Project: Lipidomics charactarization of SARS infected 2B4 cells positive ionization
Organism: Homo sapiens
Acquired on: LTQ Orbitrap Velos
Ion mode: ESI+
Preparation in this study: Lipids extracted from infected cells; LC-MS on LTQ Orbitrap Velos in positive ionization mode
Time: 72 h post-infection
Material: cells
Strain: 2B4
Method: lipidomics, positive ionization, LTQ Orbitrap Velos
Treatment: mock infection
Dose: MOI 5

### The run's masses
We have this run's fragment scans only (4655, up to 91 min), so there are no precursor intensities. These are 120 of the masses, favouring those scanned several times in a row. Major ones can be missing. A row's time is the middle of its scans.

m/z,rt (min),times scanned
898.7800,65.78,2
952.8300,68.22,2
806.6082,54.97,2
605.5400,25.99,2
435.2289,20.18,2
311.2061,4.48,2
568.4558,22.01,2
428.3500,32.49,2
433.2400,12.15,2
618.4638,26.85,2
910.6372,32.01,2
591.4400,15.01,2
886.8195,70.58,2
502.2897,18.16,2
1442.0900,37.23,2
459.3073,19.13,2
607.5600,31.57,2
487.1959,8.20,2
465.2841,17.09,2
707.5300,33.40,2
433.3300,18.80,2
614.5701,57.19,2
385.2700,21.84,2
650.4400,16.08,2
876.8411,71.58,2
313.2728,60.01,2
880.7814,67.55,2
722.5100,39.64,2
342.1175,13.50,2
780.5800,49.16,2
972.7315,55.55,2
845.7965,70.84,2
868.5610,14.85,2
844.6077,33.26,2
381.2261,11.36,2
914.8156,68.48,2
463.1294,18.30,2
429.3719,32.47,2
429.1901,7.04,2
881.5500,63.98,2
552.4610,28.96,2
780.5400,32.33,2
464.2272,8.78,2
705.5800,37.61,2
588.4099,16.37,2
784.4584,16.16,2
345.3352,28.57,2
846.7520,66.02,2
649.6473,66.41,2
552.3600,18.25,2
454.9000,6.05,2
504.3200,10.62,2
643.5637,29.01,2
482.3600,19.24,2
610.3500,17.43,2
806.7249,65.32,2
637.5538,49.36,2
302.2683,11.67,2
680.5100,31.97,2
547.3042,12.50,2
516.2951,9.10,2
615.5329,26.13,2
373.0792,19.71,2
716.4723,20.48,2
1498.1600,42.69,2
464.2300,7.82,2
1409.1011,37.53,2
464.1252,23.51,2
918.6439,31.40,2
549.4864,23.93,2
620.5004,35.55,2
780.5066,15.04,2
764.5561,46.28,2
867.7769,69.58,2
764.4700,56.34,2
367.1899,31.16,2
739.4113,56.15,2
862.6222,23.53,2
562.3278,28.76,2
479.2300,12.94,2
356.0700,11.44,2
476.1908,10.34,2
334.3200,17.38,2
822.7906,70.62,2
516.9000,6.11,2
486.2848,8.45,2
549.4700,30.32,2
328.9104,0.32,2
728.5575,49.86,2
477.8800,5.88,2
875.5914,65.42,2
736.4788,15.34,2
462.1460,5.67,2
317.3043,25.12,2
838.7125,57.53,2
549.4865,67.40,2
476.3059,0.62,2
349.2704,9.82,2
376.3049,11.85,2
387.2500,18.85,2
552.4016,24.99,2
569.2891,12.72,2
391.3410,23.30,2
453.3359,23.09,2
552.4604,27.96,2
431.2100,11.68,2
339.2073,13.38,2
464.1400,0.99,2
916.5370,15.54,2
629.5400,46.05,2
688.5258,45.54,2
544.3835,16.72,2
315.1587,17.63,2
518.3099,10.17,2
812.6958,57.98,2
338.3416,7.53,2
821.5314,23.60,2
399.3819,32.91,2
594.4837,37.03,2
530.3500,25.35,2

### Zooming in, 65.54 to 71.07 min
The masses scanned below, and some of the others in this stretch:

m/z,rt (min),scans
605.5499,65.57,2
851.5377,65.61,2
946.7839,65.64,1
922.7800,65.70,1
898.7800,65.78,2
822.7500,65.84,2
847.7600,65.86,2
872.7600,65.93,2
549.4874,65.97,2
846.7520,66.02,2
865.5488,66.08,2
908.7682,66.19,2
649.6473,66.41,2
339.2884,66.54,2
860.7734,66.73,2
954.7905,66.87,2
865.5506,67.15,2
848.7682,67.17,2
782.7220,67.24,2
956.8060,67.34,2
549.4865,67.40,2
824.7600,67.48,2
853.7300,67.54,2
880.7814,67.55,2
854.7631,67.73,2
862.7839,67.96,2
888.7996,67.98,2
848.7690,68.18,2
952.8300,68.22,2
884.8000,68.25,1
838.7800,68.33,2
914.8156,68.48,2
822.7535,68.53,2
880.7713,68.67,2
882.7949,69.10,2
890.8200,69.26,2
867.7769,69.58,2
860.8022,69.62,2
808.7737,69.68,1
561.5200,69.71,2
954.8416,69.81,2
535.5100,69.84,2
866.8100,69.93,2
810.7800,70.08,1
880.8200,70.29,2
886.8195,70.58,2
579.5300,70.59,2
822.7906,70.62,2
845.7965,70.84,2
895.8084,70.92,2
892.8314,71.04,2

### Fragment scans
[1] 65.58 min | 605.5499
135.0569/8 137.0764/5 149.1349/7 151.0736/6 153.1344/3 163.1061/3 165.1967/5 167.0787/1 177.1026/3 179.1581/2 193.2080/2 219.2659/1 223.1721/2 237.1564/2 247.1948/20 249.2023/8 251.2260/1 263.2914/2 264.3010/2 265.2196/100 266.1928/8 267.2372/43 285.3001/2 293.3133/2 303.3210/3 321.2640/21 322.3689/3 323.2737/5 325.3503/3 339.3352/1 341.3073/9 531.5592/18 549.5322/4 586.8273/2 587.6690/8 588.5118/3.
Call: Tentative composition C39H73O4+. Much of the strong signal is not assigned to this ion.

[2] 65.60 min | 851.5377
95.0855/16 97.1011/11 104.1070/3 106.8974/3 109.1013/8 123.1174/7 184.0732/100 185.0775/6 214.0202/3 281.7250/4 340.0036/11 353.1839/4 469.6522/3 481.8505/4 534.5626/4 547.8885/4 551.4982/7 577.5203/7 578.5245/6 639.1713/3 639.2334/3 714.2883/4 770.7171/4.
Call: Small ions: 123.1174 C9H15+, 109.1013 C8H13+, 97.1011 C7H13+, 95.0855 C7H11+.

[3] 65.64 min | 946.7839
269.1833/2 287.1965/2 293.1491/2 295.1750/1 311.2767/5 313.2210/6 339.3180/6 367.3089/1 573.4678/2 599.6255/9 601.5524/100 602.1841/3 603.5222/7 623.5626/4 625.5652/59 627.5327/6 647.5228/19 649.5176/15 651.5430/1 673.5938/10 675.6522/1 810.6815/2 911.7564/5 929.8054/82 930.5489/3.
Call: The ion is C61H104NO6+.
Annotated peaks:
673.5938: C47H77O2+
649.5176: C43H69O4+
647.5228: C40H71O6+
627.5327: C41H71O4+
623.5626: C39H75O5+
601.5524: C40H73O3+

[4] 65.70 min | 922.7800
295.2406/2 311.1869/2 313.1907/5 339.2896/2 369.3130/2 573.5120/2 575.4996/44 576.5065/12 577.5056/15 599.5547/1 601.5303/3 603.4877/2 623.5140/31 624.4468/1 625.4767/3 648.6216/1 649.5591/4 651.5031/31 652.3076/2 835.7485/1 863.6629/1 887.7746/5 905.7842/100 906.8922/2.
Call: Tentative composition C59H104NO6+.
Annotated peaks:
905.7842: C59H103NO5+•
623.5140: C37H69NO6+•
577.5056: C36H67NO4+•

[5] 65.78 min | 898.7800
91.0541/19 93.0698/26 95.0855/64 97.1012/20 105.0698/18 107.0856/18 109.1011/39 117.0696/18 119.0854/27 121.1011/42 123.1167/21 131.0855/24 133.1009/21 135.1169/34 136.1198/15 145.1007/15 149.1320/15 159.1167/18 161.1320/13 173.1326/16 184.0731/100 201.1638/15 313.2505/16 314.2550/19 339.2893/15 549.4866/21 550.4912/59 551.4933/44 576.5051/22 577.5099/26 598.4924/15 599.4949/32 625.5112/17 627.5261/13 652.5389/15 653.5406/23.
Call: Small ions: 173.1326 C13H17+, 161.1320 C12H17+, 159.1167 C12H15+, 149.1320 C11H17+, 145.1007 C11H13+, 135.1169 C10H15+, 133.1009 C10H13+, 131.0855 C10H11+, 123.1167 C9H15+, 121.1011 C9H13+, 119.0854 C9H11+, 117.0696 C9H9+, 109.1011 C8H13+, 107.0856 C8H11+, 105.0698 C8H9+, 97.1012 C7H13+, 95.0855 C7H11+, 93.0698 C7H9+, 91.0541 C7H7+. Often a marker: 91.0541 (benzyl or tropylium); isomers are possible.

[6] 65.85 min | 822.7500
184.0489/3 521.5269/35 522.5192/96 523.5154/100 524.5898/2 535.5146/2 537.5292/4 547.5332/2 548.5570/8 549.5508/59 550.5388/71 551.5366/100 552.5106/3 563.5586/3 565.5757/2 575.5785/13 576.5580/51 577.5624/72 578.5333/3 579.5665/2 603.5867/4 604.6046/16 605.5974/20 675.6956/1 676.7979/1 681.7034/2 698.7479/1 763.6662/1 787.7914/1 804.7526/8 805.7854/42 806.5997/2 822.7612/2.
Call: The ion is C51H100NO6+. A better scan would help confirm this.

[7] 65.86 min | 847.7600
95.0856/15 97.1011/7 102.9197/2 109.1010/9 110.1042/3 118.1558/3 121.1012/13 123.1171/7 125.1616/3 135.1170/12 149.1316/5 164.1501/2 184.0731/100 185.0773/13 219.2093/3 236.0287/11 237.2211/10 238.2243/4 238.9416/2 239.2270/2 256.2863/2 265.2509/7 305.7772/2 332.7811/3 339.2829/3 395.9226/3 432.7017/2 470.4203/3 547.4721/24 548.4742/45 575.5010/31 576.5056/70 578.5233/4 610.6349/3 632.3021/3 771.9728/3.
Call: Small ions: 135.1170 C10H15+, 123.1171 C9H15+, 121.1012 C9H13+, 109.1010 C8H13+, 97.1011 C7H13+, 95.0856 C7H11+.

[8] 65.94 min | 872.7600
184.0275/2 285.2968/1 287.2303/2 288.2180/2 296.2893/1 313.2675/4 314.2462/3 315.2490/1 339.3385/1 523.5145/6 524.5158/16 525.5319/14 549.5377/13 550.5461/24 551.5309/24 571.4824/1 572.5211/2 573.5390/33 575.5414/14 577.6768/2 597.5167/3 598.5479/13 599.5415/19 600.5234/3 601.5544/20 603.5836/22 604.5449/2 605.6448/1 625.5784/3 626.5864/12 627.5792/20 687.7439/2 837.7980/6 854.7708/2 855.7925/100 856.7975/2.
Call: Tentative composition C55H100NO6+. What was isolated is the M+2 isotope of that ion.

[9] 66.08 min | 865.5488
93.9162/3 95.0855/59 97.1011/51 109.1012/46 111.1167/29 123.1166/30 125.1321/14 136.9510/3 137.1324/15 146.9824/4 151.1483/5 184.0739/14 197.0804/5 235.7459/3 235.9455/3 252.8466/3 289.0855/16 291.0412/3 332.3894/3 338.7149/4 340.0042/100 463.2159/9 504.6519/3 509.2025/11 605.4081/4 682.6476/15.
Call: Small ions: 137.1324 C10H17+, 125.1321 C9H17+, 123.1166 C9H15+, 111.1167 C8H15+, 109.1012 C8H13+, 97.1011 C7H13+, 95.0855 C7H11+.

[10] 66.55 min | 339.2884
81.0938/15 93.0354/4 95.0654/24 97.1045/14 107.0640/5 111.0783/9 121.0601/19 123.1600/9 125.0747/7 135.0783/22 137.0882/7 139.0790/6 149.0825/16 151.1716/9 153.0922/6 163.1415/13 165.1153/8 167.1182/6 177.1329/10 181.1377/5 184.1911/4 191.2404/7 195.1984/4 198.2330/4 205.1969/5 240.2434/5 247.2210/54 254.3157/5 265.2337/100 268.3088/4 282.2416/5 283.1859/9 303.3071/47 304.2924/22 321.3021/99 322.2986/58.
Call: The ion is C21H39O3+. A better scan would help confirm this. Much of the strong signal is not assigned to this ion.

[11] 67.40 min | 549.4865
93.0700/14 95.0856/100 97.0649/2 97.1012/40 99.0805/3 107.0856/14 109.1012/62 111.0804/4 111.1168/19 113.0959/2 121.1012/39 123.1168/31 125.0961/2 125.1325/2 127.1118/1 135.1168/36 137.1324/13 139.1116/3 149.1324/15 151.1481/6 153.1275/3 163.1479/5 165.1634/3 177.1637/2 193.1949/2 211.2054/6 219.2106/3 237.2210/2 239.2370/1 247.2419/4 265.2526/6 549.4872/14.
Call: C35H65O4+; most likely C35H66O5 as [M+H-H2O]+. No structure assigned.
Annotated peaks:
549.4872: precursor
265.2526: C18H33O+
247.2419: C18H31+
211.2054: C14H27O+
163.1479: C12H19+
151.1481: C11H19+
149.1324: C11H17+
137.1324: C10H17+
135.1168: C10H15+
123.1168: C9H15+
121.1012: C9H13+
111.1168: C8H15+
109.1012: C8H13+
107.0856: C8H11+
97.1012: C7H13+
95.0856: C7H11+
93.0700: C7H9+

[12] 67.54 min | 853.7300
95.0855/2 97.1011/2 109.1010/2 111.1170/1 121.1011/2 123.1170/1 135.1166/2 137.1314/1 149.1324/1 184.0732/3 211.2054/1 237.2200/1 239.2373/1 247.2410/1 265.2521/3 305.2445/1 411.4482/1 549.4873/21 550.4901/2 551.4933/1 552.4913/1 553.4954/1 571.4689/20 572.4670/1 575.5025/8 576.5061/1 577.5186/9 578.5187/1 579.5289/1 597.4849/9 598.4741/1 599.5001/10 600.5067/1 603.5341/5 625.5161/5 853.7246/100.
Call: C53H98NaO6+; most likely C53H98O6 as [M+Na]+. No structure assigned.
Annotated peaks:
853.7246: precursor
625.5161: C39H70NaO4+
597.4849: C37H66NaO4+
265.2521: C18H33O+
211.2054: C14H27O+
137.1314: C10H17+
135.1166: C10H15+
123.1170: C9H15+
121.1011: C9H13+
109.1010: C8H13+
97.1011: C7H13+
95.0855: C7H11+

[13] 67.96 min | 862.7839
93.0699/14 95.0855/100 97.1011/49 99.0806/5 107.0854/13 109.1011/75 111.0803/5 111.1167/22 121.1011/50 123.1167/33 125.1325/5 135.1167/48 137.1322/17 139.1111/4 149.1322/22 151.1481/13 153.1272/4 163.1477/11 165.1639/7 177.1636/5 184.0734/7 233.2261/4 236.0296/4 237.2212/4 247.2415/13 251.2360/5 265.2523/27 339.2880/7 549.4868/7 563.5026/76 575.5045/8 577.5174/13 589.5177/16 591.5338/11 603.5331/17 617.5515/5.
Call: Lipid: TG 51:2 (C54H100O6, [M+NH4]+).
Annotated peaks:
617.5515: C40H73O4+
603.5331: C39H71O4+
591.5338: C38H71O4+
589.5177: C38H69O4+
577.5174: C37H69O4+
575.5045: C37H67O4+
563.5026: C36H67O4+
549.4868: C35H65O4+
339.2880: C21H39O3+
265.2523: C18H33O+
251.2360: C17H31O+
247.2415: C18H31+
237.2212: C16H29O+
233.2261: C17H29+
177.1636: C13H21+
165.1639: C12H21+
163.1477: C12H19+
153.1272: C10H17O+
151.1481: C11H19+
149.1322: C11H17+
139.1111: C9H15O+
137.1322: C10H17+
135.1167: C10H15+
125.1325: C9H17+
123.1167: C9H15+
121.1011: C9H13+
111.1167: C8H15+
111.0803: C7H11O+
109.1011: C8H13+
107.0854: C8H11+
99.0806: C6H11O+
97.1011: C7H13+
95.0855: C7H11+
93.0699: C7H9+

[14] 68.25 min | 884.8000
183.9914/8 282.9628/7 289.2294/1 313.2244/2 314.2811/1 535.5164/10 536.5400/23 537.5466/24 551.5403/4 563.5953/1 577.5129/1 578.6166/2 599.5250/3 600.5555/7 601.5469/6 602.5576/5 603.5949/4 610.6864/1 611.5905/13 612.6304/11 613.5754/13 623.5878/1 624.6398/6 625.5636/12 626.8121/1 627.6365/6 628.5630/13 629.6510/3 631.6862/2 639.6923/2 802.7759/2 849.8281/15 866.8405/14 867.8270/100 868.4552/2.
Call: Tentative composition C57H104NO5+. What was isolated is the M+2 isotope of that ion.

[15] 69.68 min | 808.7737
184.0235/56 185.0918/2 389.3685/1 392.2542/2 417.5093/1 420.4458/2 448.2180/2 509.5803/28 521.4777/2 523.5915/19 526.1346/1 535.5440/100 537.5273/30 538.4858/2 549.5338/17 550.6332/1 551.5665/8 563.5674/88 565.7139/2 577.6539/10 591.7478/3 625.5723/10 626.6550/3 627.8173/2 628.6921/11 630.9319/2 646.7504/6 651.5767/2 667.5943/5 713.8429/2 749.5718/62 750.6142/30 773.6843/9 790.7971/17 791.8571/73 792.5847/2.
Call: Tentative composition C51H102NO5+.

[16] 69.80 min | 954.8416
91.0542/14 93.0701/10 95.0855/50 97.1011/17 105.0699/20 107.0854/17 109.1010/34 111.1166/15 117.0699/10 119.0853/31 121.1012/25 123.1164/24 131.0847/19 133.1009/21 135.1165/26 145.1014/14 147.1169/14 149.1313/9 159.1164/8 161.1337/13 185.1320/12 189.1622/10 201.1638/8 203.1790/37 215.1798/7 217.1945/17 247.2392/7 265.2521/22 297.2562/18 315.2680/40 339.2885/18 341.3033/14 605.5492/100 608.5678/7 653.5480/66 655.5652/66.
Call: Level 3: TG 58:5 | C61H108O6 | [M+NH4]+. Only the total of carbons and double bonds is known.
Annotated peaks:
655.5652: C43H75O4+
653.5480: C43H73O4+
605.5492: C39H73O4+
341.3033: C21H41O3+
339.2885: C21H39O3+
315.2680: C22H35O+
297.2562: C22H33+
265.2521: C18H33O+
217.1945: C16H25+
215.1798: C16H23+
203.1790: C15H23+
201.1638: C15H21+
185.1320: C14H17+
159.1164: C12H15+
147.1169: C11H15+
145.1014: C11H13+
135.1165: C10H15+
133.1009: C10H13+
131.0847: C10H11+
123.1164: C9H15+
121.1012: C9H13+
119.0853: C9H11+
117.0699: C9H9+
111.1166: C8H15+
109.1010: C8H13+
107.0854: C8H11+
105.0699: C8H9+
97.1011: C7H13+
95.0855: C7H11+
93.0701: C7H9+
91.0542: C7H7+

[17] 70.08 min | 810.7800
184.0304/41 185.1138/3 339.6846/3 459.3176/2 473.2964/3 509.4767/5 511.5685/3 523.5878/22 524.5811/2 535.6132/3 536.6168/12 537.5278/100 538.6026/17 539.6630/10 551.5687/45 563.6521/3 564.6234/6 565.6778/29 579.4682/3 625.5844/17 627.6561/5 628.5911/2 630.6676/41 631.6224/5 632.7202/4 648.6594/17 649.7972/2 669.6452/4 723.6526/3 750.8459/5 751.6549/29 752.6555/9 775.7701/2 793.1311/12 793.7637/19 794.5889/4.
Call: Tentative composition C51H102NO5+. What was isolated is the M+2 isotope of that ion.

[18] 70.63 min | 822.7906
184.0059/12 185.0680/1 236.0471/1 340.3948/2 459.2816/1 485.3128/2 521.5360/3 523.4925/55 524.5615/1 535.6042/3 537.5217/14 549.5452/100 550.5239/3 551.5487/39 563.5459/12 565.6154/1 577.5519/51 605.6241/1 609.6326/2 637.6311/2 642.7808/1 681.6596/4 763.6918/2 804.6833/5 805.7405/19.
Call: Tentative composition C52H104NO5+.
Annotated peaks:
577.5519: C38H73O3+
537.5217: C35H69O3+

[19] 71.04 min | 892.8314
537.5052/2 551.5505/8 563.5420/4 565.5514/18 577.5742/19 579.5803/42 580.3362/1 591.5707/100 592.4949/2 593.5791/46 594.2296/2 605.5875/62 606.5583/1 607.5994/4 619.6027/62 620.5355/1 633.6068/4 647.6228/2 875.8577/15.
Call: Tentative composition C56H110NO6+.
Annotated peaks:
619.6027: C41H79O3+
605.5875: C40H77O3+
591.5707: C39H75O3+

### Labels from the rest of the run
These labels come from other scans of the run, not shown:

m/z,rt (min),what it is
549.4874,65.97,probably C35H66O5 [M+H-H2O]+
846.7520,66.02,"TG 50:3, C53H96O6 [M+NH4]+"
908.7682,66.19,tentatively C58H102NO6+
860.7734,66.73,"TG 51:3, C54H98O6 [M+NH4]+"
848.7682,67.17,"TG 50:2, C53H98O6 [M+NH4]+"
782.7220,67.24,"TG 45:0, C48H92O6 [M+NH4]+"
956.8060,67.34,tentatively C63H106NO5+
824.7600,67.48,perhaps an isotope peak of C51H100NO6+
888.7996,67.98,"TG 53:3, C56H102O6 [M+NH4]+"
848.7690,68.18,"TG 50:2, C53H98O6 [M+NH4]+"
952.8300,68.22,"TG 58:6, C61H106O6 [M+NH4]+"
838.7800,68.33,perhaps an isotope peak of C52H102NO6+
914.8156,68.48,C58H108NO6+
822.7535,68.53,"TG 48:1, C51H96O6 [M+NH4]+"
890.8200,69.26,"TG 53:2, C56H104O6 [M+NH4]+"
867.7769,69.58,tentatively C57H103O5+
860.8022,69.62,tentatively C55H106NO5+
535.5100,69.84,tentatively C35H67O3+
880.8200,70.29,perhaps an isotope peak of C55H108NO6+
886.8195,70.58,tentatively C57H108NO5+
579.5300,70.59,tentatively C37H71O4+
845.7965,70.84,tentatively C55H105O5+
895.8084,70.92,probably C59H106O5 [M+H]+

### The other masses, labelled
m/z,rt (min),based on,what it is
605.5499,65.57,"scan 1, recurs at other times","tentatively C39H73O4+ (the spectrum may be mixed) (perhaps background, or a peak's tail)"
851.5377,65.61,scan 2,unknown
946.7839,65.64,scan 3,C61H104NO6+
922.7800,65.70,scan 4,tentatively C59H104NO6+
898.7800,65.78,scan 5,unknown
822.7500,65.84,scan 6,probably C51H100NO6+
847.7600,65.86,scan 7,unknown
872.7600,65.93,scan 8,perhaps an isotope peak of C55H100NO6+
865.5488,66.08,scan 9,unknown
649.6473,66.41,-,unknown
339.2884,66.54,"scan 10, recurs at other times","probably C21H39O3+ (the spectrum may be mixed) (perhaps background, or a peak's tail)"
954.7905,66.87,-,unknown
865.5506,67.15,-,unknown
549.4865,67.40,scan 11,probably C35H66O5 [M+H-H2O]+
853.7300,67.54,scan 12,probably C53H98O6 [M+Na]+
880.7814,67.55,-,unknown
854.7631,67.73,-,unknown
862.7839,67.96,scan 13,"TG 51:2, C54H100O6 [M+NH4]+"
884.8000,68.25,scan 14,perhaps an isotope peak of C57H104NO5+
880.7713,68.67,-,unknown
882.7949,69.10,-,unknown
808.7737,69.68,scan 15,tentatively C51H102NO5+
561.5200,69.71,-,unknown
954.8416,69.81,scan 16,"TG 58:5, C61H108O6 [M+NH4]+"
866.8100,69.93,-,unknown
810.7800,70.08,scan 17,perhaps an isotope peak of C51H102NO5+
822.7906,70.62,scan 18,tentatively C52H104NO5+
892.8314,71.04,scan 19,tentatively C56H110NO6+